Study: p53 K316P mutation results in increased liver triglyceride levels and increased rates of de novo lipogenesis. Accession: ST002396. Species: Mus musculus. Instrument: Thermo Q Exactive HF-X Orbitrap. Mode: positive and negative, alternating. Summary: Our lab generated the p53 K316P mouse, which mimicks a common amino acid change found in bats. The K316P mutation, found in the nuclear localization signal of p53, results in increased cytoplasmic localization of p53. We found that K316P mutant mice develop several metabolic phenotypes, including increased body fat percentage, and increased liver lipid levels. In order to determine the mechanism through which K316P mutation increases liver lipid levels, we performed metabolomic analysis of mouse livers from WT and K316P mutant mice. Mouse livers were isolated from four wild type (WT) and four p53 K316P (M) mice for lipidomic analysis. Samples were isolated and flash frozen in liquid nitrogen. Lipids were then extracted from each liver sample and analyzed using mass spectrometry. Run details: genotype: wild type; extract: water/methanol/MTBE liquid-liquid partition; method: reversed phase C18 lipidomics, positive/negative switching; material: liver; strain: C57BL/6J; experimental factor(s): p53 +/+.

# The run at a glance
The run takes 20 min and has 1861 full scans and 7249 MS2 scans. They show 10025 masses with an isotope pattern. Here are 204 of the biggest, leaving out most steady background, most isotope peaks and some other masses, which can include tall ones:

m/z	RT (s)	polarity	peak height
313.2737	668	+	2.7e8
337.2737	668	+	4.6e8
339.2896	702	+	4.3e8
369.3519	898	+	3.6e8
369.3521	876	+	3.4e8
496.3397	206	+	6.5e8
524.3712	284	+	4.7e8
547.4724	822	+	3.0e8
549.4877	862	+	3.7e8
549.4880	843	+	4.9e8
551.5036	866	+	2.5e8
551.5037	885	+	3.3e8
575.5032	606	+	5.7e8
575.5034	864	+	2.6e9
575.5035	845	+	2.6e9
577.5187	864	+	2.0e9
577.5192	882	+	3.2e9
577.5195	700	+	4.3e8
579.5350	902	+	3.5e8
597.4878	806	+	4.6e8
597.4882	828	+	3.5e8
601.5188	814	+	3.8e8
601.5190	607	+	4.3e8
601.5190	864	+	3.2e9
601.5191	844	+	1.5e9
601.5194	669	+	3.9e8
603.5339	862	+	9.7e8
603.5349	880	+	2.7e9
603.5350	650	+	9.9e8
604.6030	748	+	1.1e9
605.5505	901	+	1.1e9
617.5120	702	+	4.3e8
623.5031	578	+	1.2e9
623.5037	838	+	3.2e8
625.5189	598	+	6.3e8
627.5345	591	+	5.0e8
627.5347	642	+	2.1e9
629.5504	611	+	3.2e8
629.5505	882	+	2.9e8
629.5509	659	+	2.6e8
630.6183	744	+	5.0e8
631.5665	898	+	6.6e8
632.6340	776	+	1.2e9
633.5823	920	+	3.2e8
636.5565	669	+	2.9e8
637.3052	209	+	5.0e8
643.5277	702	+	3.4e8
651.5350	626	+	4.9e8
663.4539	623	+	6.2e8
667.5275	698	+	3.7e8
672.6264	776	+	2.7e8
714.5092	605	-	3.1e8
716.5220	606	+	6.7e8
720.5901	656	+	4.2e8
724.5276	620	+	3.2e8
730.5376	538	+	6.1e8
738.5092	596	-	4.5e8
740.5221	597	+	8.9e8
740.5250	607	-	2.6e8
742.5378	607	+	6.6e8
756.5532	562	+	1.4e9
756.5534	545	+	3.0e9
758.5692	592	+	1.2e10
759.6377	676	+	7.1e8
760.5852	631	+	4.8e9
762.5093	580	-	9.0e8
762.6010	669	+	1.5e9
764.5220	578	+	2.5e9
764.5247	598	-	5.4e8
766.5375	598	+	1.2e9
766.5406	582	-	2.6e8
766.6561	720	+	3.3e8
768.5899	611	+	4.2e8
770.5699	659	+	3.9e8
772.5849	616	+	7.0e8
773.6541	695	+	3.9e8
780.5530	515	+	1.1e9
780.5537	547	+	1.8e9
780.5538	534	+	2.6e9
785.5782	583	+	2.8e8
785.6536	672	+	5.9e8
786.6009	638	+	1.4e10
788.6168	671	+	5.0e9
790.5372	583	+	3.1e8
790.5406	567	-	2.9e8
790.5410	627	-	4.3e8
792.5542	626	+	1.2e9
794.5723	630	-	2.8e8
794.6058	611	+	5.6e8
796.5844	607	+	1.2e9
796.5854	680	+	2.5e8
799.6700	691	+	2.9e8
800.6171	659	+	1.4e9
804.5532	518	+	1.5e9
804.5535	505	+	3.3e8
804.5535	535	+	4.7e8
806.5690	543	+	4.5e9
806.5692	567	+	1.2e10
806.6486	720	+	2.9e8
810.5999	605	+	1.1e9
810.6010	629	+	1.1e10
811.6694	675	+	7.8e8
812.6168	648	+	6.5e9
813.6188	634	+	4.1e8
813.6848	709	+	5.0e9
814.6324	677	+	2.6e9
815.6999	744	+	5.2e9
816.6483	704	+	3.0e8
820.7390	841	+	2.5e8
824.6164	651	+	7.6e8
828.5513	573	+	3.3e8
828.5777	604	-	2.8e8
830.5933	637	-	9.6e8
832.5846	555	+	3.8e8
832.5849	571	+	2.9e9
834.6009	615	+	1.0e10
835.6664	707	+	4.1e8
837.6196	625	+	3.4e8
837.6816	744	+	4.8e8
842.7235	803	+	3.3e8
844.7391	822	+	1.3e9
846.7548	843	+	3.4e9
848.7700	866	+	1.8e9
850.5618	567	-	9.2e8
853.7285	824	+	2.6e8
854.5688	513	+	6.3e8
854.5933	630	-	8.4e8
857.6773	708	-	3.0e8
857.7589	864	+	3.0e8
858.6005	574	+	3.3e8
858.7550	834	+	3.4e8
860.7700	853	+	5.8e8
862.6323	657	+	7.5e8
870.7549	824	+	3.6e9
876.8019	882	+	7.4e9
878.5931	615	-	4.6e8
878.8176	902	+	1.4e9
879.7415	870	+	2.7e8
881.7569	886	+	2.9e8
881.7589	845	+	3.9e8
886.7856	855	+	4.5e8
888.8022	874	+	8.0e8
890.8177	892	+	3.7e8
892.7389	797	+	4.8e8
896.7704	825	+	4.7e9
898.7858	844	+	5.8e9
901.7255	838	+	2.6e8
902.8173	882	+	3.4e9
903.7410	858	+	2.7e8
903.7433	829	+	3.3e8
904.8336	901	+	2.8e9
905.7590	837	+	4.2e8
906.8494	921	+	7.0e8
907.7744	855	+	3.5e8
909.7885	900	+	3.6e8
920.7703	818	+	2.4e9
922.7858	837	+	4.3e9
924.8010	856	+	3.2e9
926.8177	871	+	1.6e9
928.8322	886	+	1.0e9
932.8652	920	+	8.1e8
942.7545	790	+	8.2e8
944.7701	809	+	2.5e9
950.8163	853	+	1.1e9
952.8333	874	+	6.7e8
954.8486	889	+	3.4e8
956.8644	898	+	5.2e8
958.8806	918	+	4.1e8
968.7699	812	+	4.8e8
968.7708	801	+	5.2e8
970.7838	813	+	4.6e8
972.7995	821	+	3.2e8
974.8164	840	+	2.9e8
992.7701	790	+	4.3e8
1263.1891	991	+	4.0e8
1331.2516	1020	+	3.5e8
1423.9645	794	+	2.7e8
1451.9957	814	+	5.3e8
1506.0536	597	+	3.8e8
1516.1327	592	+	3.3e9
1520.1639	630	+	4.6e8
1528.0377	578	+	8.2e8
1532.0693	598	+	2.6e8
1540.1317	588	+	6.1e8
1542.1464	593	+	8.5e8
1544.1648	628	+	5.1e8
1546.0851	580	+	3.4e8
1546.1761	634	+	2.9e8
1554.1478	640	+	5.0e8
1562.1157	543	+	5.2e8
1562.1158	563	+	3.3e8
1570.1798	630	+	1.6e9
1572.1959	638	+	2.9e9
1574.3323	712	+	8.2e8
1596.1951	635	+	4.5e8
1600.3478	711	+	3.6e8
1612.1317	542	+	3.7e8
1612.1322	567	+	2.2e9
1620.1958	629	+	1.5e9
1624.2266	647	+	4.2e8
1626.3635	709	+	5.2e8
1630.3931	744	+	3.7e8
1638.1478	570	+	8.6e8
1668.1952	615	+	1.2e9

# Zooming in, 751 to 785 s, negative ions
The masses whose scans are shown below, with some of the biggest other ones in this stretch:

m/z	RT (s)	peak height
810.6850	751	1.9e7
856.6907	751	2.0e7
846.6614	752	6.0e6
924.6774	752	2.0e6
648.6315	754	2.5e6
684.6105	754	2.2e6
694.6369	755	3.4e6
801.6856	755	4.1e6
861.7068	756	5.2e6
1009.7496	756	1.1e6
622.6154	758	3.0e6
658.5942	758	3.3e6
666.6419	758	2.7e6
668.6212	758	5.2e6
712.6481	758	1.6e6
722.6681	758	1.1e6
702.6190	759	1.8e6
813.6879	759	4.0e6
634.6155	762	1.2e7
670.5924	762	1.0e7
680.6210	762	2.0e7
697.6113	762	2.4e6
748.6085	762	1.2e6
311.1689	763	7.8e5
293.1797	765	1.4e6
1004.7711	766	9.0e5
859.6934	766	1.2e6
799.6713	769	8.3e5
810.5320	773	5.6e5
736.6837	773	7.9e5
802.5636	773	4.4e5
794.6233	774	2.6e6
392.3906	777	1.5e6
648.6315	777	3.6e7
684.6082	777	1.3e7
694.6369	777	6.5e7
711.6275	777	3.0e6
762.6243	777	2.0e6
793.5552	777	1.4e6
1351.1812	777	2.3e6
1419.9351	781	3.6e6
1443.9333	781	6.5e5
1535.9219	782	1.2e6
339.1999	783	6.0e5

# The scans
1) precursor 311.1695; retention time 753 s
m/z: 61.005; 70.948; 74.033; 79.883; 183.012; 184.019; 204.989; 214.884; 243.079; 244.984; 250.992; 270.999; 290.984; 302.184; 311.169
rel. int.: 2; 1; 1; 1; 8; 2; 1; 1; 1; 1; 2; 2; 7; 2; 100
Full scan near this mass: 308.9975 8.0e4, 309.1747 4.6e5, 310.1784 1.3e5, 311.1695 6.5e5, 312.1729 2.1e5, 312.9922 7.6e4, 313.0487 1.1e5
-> Ion C17H27O3S-, likely [M-H]- of C17H28O3S; structure open.

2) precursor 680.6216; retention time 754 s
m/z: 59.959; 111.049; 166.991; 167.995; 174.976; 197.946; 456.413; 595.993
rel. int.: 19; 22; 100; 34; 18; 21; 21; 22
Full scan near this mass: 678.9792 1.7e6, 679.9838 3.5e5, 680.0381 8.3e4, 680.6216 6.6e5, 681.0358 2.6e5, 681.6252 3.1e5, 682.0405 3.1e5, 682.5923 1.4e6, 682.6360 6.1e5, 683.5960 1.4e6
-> Ion formula probably C42H82NO5-. A better scan would help confirm this. Some main peaks are unassigned, so the spectrum may be mixed. The spectrum may be mixed.

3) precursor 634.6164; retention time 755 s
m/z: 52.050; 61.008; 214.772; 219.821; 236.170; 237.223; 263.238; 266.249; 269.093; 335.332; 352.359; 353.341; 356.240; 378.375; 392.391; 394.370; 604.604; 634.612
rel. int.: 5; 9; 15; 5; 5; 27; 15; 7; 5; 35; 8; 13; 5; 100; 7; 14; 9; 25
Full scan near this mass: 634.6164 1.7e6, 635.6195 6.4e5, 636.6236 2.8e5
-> Elutes with scan 2, and the two masses fit one molecule, C41H81NO3, as [M+HCOO]- there and [M-H]- here. That would make the ion C41H80NO3-.
Assigned peaks: 237.223: C16H29O- | 263.238: C18H31O- | 266.249: C17H32NO- | 335.332: C23H43O- | 352.359: C23H46NO- | 378.375: C25H48NO- | 392.391: C26H50NO- | 394.370: C25H48NO2- | 604.604: C40H78NO2- (loss of CH2O) | 634.612: C41H80NO3- (precursor)

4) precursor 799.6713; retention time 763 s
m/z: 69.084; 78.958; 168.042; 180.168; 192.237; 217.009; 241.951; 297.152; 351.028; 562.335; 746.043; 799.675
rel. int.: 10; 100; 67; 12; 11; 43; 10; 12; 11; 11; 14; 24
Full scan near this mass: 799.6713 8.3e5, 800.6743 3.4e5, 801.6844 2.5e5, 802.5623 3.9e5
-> Ion formula probably C46H92N2O6P-.

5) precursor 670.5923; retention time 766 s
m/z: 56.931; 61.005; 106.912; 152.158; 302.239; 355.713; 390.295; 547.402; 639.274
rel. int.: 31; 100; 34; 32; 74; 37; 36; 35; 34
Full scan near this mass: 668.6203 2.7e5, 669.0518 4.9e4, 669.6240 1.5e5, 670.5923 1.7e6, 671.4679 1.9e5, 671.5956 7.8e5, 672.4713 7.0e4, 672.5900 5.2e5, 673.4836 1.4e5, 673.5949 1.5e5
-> Appears at about the same time as scan 3, and the two masses fit one molecule, C41H81NO3, as [M-H]- there and [M+Cl]- here. That would make the ion C41H81ClNO3-.

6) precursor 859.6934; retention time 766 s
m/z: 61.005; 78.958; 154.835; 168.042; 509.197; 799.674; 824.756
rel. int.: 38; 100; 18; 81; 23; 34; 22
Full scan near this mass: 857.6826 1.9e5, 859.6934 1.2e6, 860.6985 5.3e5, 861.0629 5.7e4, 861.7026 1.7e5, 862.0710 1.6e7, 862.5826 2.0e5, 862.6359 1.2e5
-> Ion formula probably C48H96N2O8P-.

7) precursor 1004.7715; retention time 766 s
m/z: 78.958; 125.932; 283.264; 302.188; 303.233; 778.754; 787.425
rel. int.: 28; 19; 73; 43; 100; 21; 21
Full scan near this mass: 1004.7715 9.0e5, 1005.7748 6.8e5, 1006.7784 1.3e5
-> Ion C59H107NO9P-, likely [M-H]- of C59H108NO9P; structure open. A better scan would help confirm this. Confidence 0.91.
Assigned peaks: 283.264: C18H35O2- | 303.233: C20H31O2-

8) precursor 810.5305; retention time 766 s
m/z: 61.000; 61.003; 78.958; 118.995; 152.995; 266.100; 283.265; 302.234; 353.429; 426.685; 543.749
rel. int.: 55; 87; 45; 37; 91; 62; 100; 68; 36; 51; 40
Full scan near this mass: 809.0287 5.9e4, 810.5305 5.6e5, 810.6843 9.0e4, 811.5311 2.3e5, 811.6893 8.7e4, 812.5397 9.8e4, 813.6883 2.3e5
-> Ion formula probably C44H77NO10P-.

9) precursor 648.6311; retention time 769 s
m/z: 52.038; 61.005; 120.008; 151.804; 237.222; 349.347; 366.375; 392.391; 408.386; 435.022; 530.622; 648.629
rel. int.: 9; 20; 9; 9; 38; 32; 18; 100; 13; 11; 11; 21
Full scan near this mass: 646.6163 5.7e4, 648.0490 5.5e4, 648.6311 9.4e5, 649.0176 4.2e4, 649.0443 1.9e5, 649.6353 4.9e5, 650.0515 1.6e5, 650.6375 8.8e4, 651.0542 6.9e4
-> Ion formula probably C42H82NO3-. This ion alone may not settle the call. Confidence 0.83.
Assigned peaks: 366.375: C24H48NO- | 392.391: C26H50NO- | 408.386: C26H50NO2- | 648.629: C42H82NO3- (precursor)

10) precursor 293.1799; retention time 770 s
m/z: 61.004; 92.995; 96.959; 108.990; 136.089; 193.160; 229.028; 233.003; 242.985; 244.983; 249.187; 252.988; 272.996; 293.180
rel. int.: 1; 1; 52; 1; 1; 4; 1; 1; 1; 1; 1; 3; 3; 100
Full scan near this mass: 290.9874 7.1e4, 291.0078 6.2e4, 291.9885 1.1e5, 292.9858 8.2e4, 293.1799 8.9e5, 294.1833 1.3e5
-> Ion C14H29O4S-, likely [M-H]- of C14H30O4S; structure open.

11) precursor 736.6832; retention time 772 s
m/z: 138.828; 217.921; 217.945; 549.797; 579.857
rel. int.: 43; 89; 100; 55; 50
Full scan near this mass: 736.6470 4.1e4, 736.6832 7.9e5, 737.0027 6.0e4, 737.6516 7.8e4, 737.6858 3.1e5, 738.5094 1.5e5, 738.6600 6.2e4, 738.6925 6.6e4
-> Ion formula probably C46H90NO5-. Some main peaks are unassigned, so the spectrum may be mixed.

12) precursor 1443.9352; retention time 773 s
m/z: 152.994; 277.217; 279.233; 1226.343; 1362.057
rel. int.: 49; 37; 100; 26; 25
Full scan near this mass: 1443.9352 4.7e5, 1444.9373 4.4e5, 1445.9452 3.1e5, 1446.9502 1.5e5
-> Probably CL 72:10, C81H138O17P2, as [M-H]-. Confidence 0.78.
Assigned peaks: 277.217: C18H29O2- | 279.233: C18H31O2-

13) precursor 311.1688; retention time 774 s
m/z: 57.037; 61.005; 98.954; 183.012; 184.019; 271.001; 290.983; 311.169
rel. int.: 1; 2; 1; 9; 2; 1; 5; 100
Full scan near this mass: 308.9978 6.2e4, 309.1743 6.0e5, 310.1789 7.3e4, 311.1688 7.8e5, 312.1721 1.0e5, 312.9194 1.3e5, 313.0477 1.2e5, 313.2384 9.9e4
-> Composition C17H27O3S-; not identified further.

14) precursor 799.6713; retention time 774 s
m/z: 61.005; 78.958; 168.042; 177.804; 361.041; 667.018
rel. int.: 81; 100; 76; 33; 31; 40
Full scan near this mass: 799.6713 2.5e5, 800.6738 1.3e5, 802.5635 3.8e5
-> Ion formula probably C46H92N2O6P-.

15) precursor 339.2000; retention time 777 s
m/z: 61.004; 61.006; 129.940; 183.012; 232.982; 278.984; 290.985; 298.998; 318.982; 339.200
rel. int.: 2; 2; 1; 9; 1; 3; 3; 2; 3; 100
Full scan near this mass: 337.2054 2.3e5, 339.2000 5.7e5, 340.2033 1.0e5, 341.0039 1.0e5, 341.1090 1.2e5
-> Ion C19H31O3S-, likely [M-H]- of C19H32O3S; structure open.

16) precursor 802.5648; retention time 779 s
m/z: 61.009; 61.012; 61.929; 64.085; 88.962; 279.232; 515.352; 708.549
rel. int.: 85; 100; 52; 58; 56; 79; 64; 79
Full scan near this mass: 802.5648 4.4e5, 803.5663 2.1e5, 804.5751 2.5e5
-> Ion formula probably C43H81NO10P-. A better scan would help confirm this.

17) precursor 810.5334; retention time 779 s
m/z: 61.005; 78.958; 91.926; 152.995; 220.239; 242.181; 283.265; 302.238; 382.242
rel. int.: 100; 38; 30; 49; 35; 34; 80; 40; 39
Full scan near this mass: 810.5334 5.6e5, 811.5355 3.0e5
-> Ion formula probably C44H77NO10P-. A better scan would help confirm this.

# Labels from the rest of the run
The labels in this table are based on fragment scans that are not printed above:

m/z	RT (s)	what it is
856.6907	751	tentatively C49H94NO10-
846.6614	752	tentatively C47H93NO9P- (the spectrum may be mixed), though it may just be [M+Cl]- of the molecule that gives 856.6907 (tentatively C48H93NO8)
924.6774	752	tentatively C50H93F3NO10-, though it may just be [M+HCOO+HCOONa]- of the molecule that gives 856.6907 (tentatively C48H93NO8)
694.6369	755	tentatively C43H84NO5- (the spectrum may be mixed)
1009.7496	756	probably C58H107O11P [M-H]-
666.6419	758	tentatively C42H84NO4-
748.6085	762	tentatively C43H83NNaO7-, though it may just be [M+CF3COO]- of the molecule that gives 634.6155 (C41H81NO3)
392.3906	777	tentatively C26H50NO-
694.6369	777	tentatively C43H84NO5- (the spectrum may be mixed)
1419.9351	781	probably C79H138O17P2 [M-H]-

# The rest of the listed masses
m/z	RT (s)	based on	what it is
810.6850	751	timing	probably [M-H]- of the molecule that gives 856.6907 (tentatively C48H93NO8)
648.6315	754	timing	probably [M-H]- of the molecule that gives 694.6369 (tentatively C42H83NO3)
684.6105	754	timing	probably [M+Cl]- of the molecule that gives 694.6369 (tentatively C42H83NO3)
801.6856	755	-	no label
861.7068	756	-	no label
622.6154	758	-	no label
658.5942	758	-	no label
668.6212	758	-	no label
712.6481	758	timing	probably [M+HCOO]- of the molecule that gives 666.6419 (tentatively C42H85NO4)
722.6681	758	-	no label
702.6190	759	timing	probably [M+Cl]- of the molecule that gives 666.6419 (tentatively C42H85NO4)
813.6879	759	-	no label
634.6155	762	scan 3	probably C41H81NO3 [M-H]-
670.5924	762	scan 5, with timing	probably [M+Cl]- of the molecule that gives 634.6155 (C41H81NO3)
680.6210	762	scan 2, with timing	probably [M+HCOO]- of the molecule that gives 634.6155 (C41H81NO3)
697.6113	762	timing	probably [M+NO3]- of the molecule that gives 634.6155 (C41H81NO3)
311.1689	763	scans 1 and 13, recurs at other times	probably C17H28O3S [M-H]- (perhaps background, or a peak's tail)
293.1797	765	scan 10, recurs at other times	probably C14H30O4S [M-H]- (perhaps background, or a peak's tail)
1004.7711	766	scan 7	probably C59H108NO9P [M-H]-
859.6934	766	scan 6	tentatively C48H96N2O8P-
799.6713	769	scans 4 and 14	tentatively C46H92N2O6P-
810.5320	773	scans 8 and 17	tentatively C44H77NO10P-
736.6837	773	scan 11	tentatively C46H90NO5- (the spectrum may be mixed)
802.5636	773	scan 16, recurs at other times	tentatively C43H81NO10P- (perhaps background, or a peak's tail)
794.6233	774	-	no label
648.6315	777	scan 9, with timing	probably [M-H]- of the molecule that gives 694.6369 (tentatively C42H83NO3)
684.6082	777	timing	probably [M+Cl]- of the molecule that gives 694.6369 (tentatively C42H83NO3)
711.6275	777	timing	probably [M+NO3]- of the molecule that gives 694.6369 (tentatively C42H83NO3)
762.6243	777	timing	probably [M+HCOO+HCOONa]- of the molecule that gives 694.6369 (tentatively C42H83NO3)
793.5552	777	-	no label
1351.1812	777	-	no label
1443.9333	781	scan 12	likely CL 72:10, C81H138O17P2 [M-H]-
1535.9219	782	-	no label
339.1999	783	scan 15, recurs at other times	probably C19H32O3S [M-H]- (perhaps background, or a peak's tail)

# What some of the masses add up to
- At 751 s, 2 masses probably come from one molecule, C48H93NO8: 856.6907 [M+HCOO]- and 810.6850 [M-H]-.
- At 755 s, 3 masses probably come from one molecule, C42H83NO3: 694.6369 [M+HCOO]-, 648.6315 [M-H]- and 684.6105 [M+Cl]-.
- At 758 s, 3 masses probably come from one molecule, C42H85NO4: 666.6419 [M-H]-, 712.6481 [M+HCOO]- and 702.6190 [M+Cl]-.
- At 762 s, 4 masses probably come from one molecule, C41H81NO3: 634.6155 [M-H]-, 680.6210 [M+HCOO]-, 670.5924 [M+Cl]- and 697.6113 [M+NO3]-.
- At 777 s, 5 masses probably come from one molecule, C42H83NO3: 694.6369 [M+HCOO]-, 648.6315 [M-H]-, 684.6082 [M+Cl]-, 711.6275 [M+NO3]- and 762.6243 [M+HCOO+HCOONa]-.